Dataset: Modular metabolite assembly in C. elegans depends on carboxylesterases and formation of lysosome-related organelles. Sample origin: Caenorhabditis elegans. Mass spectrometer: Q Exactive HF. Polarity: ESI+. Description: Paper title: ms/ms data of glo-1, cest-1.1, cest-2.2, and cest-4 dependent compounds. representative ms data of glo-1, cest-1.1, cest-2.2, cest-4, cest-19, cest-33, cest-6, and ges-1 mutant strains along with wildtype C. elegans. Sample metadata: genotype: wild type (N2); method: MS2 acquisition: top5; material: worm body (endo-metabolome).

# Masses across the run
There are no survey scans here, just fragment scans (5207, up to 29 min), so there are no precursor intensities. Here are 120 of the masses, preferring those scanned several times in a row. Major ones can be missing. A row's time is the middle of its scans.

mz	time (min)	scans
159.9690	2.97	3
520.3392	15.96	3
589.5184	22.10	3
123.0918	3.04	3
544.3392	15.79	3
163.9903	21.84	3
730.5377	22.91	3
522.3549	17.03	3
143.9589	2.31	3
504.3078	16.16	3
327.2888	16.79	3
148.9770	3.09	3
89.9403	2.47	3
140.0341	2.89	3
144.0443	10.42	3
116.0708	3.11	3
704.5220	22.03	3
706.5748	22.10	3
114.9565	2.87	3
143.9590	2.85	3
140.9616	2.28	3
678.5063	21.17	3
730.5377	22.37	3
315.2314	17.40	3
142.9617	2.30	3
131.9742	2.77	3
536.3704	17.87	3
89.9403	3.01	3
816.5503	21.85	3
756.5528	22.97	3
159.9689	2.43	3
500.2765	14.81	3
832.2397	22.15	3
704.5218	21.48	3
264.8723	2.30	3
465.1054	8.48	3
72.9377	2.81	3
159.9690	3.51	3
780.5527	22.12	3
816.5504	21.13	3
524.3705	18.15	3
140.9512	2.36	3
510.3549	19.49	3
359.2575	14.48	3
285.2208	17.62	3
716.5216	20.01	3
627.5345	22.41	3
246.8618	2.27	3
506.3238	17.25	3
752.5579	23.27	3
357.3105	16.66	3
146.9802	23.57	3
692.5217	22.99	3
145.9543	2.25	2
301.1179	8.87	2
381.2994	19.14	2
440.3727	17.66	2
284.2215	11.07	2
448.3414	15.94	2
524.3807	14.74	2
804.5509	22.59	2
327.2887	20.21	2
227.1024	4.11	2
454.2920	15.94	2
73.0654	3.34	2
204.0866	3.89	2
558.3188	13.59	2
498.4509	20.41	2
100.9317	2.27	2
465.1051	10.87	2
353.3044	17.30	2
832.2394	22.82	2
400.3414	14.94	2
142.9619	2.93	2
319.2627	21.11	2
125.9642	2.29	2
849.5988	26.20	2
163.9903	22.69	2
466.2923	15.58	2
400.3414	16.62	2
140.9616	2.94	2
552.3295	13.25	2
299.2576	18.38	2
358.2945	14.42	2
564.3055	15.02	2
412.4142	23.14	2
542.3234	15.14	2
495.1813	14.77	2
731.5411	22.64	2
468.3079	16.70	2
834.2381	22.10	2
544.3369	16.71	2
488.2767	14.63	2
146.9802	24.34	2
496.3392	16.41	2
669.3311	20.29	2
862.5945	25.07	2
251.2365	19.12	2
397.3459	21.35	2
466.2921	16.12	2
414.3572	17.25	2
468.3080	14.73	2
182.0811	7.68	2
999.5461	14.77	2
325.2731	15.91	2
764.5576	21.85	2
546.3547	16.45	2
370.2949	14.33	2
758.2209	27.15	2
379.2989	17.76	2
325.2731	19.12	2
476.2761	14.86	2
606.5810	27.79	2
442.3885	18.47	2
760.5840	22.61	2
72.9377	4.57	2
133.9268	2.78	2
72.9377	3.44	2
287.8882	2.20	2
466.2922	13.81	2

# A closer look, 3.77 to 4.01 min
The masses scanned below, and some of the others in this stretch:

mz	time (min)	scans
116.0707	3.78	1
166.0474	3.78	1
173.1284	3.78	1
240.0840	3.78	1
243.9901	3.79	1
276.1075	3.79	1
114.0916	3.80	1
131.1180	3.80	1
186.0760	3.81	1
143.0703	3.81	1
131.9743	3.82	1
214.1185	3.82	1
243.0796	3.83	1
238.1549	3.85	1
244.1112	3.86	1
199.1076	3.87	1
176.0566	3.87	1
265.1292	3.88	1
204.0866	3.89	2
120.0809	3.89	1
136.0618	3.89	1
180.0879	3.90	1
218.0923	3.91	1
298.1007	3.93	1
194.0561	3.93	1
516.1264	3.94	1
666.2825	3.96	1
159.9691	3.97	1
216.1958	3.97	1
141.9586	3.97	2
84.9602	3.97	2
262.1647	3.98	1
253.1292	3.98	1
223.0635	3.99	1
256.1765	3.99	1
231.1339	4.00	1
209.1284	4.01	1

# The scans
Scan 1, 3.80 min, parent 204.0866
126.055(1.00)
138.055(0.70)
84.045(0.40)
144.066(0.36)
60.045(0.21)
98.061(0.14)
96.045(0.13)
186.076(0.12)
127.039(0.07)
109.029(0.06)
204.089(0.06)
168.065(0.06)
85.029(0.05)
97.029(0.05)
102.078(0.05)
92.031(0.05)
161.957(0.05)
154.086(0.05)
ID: Neutral formula C8H15NO6 ([M+H-H2O]+); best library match N-acetylglucosamine, SMILES CC(=O)NC1C(O)OC(CO)C(O)C1O. Alternative with the same formula: N-Acetyl-D-Mannosamine (CC(=O)NC(C=O)C(O)C(O)C(O)CO).
Assigned peaks:
m/z 60.045 C2H6NO+
m/z 84.045 C4H6NO+
m/z 96.045 C5H6NO+
m/z 97.029 C5H5O2+
m/z 98.061 C5H8NO+
m/z 109.029 C6H5O2+
m/z 126.055 C6H8NO2+ (C2H6O3 lost)
m/z 127.039 C6H7O3+ (C2H7NO2 lost)
m/z 138.055 C7H8NO2+
m/z 144.066 C6H10NO3+ (C2H4O2 lost)
m/z 168.065 C8H10NO3+ (2 H2O lost)
m/z 186.076 C8H12NO4+ (H2O lost)
m/z 204.089 C8H14NO5+ precursor

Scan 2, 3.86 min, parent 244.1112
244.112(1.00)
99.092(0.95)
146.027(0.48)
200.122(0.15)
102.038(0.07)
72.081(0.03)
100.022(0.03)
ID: Best ion formula, uncertain: C10H18N3O2S+. Confidence 0.81.
Assigned peaks:
m/z 99.092 C5H11N2+
m/z 102.038 C4H8NS+
m/z 146.027 C5H8NO2S+ (C5H10N2 lost)
m/z 200.122 C9H18N3S+ (CO2 lost)
m/z 244.112 C10H18N3O2S+ precursor

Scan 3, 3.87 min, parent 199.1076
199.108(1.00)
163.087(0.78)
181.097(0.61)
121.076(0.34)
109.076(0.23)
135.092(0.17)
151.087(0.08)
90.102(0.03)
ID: Ion C9H15N2O3+, likely [M+H]+ of C9H14N2O3; structure open. Confidence 0.97. Class: Diazines.
Assigned peaks:
m/z 109.076 C6H9N2+ (C3H6O3 lost)
m/z 121.076 C7H9N2+ (C2H6O3 lost)
m/z 135.092 C8H11N2+ (CH2O2 + H2O lost)
m/z 151.087 C8H11N2O+ (CH4O2 lost)
m/z 163.087 C9H11N2O+ (2 H2O lost)
m/z 181.097 C9H13N2O2+ (H2O lost)
m/z 199.108 C9H15N2O3+ precursor
Chance of each structure for C9H14N2O3 [M+H]+:
2-Methyl-3-(2',3',4'-trihydroxybutyl)pyrazine, Cc1nccnc1CC(O)C(O)CO (0.13)
4-(6-methylpyrazin-2-yl)butane-1,2,3-triol, Cc1cncc(CC(O)C(O)CO)n1 (0.13)
none of these (0.74)

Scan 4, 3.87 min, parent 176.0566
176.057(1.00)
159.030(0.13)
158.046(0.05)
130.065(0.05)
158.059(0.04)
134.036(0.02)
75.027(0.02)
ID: [M+H]+ of C7H5N5O, probably N#Cc1c[nH]c2nc(N)[nH]c(=O)c12. Confidence 0.80. Class: Pyrrolopyrimidines.
Assigned peaks:
m/z 134.036 C6H4N3O+ (CH2N2 lost)
m/z 158.046 C7H4N5+ (H2O lost)
m/z 176.057 C7H6N5O+ precursor
Chance of each structure for C7H5N5O [M+H]+:
N#Cc1c[nH]c2nc(N)[nH]c(=O)c12 (0.80)
2-amino-8-ethynyl-1,7-dihydropurin-6-one, C#Cc1nc2nc(N)[nH]c(=O)c2[nH]1 (0.05)
none of these (0.15)

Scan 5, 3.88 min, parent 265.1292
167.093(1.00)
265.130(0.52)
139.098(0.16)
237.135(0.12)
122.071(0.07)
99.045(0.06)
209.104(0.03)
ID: The ion is C12H17N4O3+. Confidence 1.00.
Assigned peaks:
m/z 99.045 C5H7O2+
m/z 122.071 C6H8N3+
m/z 139.098 C6H11N4+
m/z 167.093 C7H11N4O+ (C5H6O2 lost)
m/z 237.135 C11H17N4O2+ (CO lost)
m/z 265.130 C12H17N4O3+ precursor

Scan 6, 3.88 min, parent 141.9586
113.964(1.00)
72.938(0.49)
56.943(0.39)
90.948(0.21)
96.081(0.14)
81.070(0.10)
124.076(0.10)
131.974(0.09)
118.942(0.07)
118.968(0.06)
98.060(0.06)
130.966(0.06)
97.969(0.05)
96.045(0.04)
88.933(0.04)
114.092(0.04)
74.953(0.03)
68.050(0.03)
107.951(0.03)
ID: Reads as inorganic or metal-containing ion. Confidence 0.80.

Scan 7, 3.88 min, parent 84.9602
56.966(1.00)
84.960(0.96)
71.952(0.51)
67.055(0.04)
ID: Reads as inorganic or metal-containing ion. Confidence 0.80.

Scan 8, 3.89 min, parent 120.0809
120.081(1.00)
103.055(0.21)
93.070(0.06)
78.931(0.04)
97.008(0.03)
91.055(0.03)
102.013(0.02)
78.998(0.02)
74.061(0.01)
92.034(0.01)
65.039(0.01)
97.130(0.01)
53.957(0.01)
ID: The ion is C8H10N+. Confidence 1.00.
Assigned peaks:
m/z 65.039 C5H5+ (C3H5N lost)
m/z 91.055 C7H7+ (CH3N lost)
m/z 93.070 C7H9+ (HCN lost)
m/z 103.055 C8H7+ (NH3 lost)
m/z 120.081 C8H10N+ precursor

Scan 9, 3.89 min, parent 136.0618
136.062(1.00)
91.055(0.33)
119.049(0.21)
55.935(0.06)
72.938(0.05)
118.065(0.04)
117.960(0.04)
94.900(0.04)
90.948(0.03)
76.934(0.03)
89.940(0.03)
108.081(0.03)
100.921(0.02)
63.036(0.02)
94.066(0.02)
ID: The ion is C5H6N5+.

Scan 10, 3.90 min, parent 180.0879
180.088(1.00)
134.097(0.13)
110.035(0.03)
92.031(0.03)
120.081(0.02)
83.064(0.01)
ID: Fragments with one fitting formula: 134.097 C9H12N+, 120.081 C8H10N+, 110.035 C4H4N3O+.

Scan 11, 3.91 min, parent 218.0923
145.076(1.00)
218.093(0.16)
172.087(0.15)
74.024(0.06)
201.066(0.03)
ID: Ion C11H12N3O2+, likely [M+H]+ of C11H11N3O2; structure open. Confidence 0.99.
Assigned peaks:
m/z 74.024 C2H4NO2+
m/z 145.076 C9H9N2+ (C2H3NO2 lost)
m/z 172.087 C10H10N3+ (CH2O2 lost)
m/z 218.093 C11H12N3O2+ precursor
Chance of each structure for C11H11N3O2 [M+H]+:
O=C(O)C1Cc2c([nH]c3ncccc23)CN1 (0.13)
2-amino-3-quinoxalin-2-ylpropanoic acid, NC(Cc1cnc2ccccc2n1)C(=O)O (0.04)
none of these (0.83)

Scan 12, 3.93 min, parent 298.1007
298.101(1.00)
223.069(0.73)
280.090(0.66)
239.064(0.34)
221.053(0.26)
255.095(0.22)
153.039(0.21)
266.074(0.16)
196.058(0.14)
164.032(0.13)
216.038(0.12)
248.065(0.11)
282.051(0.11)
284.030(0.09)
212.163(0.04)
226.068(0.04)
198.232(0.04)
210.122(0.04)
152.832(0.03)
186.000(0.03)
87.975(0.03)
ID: Ion C10H17N3NaO6+, likely [M+Na]+ of C10H17N3O6; structure open. Confidence 0.88.
Assigned peaks:
m/z 153.039 C4H9O6+
m/z 196.058 C7H11NNaO4+
m/z 210.122 C8H17N3NaO2+ (C2O4 lost)
m/z 223.069 C8H12N2NaO4+ (C2H5NO2 lost)
m/z 239.064 C8H12N2NaO5+ (C2H5NO lost)
m/z 298.101 C10H17N3NaO6+ precursor

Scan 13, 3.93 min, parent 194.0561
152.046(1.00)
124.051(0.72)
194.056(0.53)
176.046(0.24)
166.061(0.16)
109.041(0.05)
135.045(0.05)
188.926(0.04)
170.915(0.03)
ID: The ion is C8H8N3O3+. Confidence 0.99.
Assigned peaks:
m/z 109.041 C5H5N2O+ (C3H3NO2 lost)
m/z 124.051 C5H6N3O+ (C3H2O2 lost)
m/z 152.046 C6H6N3O2+ (C2H2O lost)
m/z 166.061 C7H8N3O2+ (CO lost)
m/z 176.046 C8H6N3O2+ (H2O lost)
m/z 194.056 C8H8N3O3+ precursor

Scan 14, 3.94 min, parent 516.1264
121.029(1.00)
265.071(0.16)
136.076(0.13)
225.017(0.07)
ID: Formula candidates: C21H27NO12P+ 0.50; C26H23NNaO9+ 0.23. Fragments with one fitting formula: 136.076 C8H10NO+.

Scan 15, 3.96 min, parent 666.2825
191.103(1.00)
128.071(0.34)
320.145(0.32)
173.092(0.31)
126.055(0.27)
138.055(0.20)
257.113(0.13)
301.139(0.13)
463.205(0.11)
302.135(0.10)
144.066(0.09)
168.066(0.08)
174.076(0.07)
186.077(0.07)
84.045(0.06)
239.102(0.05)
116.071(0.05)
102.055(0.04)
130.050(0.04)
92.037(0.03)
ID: Tentatively CC(=O)NC1C(O)OC(CO)C(O)C1OC(C)C(=O)NC(C)C(=O)NC(CCC(=O)NC(CCCC(N)C(=O)O)C(=O)O)C(=O)O or a related isomer (C26H43N5O15, [M+H]+). Confidence 0.53. Class: Saccharolipids.
Assigned peaks:
m/z 84.045 C4H6NO+
m/z 102.055 C4H8NO2+
m/z 116.071 C5H10NO2+
m/z 126.055 C6H8NO2+
m/z 128.071 C6H10NO2+
m/z 138.055 C7H8NO2+
m/z 144.066 C6H10NO3+
m/z 168.066 C8H10NO3+
m/z 173.092 C7H13N2O3+
m/z 174.076 C7H12NO4+
m/z 186.077 C8H12NO4+
m/z 191.103 C7H15N2O4+
m/z 257.113 C11H17N2O5+
m/z 302.135 C12H20N3O6+
m/z 463.205 C18H31N4O10+

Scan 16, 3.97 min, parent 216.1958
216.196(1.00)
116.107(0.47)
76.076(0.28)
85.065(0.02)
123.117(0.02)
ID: Ion C12H26NO2+, likely [M+H]+ of C12H25NO2; structure open. Confidence 0.99.
Assigned peaks:
m/z 76.076 C3H10NO+
m/z 85.065 C5H9O+
m/z 116.107 C6H14NO+
m/z 216.196 C12H26NO2+ precursor

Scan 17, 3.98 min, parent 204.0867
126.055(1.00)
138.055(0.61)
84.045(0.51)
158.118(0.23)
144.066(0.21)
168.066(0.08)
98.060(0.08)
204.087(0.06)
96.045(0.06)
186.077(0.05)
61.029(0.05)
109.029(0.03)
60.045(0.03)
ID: C8H15NO6, seen as [M+H-H2O]+. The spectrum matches N-acetylglucosamine, CC(=O)NC1C(O)OC(CO)C(O)C1O (MSI level 2). Compound class: Organic oxygen compounds / Organooxygen compounds.
Assigned peaks:
m/z 60.045 C2H6NO+
m/z 61.029 C2H5O2+
m/z 84.045 C4H6NO+
m/z 96.045 C5H6NO+
m/z 98.060 C5H8NO+
m/z 109.029 C6H5O2+
m/z 126.055 C6H8NO2+ (C2H6O3 lost)
m/z 138.055 C7H8NO2+
m/z 144.066 C6H10NO3+ (C2H4O2 lost)
m/z 168.066 C8H10NO3+ (2 H2O lost)
m/z 186.077 C8H12NO4+ (H2O lost)
m/z 204.087 C8H14NO5+ precursor

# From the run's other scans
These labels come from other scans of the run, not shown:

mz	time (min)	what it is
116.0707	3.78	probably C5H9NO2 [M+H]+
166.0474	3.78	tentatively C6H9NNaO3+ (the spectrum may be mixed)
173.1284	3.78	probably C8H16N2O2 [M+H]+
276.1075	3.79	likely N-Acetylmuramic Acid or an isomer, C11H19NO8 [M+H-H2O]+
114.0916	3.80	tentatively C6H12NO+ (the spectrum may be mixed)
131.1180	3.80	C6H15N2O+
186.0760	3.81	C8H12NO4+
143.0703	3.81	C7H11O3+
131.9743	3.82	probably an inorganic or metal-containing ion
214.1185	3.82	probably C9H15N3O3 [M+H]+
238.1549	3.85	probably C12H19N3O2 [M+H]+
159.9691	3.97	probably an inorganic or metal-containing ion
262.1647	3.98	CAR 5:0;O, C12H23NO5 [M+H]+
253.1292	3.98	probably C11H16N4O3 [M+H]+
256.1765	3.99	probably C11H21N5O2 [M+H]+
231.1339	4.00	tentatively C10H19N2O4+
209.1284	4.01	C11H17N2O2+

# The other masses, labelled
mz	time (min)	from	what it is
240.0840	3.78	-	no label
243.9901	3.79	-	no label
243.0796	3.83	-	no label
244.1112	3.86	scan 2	tentatively C10H18N3O2S+
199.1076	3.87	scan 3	probably C9H14N2O3 [M+H]+
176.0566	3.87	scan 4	likely N#Cc1c[nH]c2nc(N)[nH]c(=O)c12, C7H5N5O [M+H]+
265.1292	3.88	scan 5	C12H17N4O3+
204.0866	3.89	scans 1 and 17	putatively N-acetylglucosamine or an isomer, C8H15NO6 [M+H-H2O]+
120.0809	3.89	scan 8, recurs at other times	C8H10N+ (perhaps background, or a peak's tail)
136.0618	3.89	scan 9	probably C5H6N5+
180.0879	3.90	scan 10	no label
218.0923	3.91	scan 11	probably C11H11N3O2 [M+H]+
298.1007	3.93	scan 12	probably C10H17N3O6 [M+Na]+
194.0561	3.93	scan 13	C8H8N3O3+
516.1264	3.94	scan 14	no label
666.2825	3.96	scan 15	tentatively CC(=O)NC1C(O)OC(CO)C(O)C1OC(C)C(=O)NC(C)C(=O)NC(CCC(=O)NC(CCCC(N)C(=O)O)C(=O)O)C(=O)O or an isomer, C26H43N5O15 [M+H]+
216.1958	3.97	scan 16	probably C12H25NO2 [M+H]+
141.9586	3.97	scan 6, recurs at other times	probably an inorganic or metal-containing ion (perhaps background, or a peak's tail)
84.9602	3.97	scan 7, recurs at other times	probably an inorganic or metal-containing ion (perhaps background, or a peak's tail)
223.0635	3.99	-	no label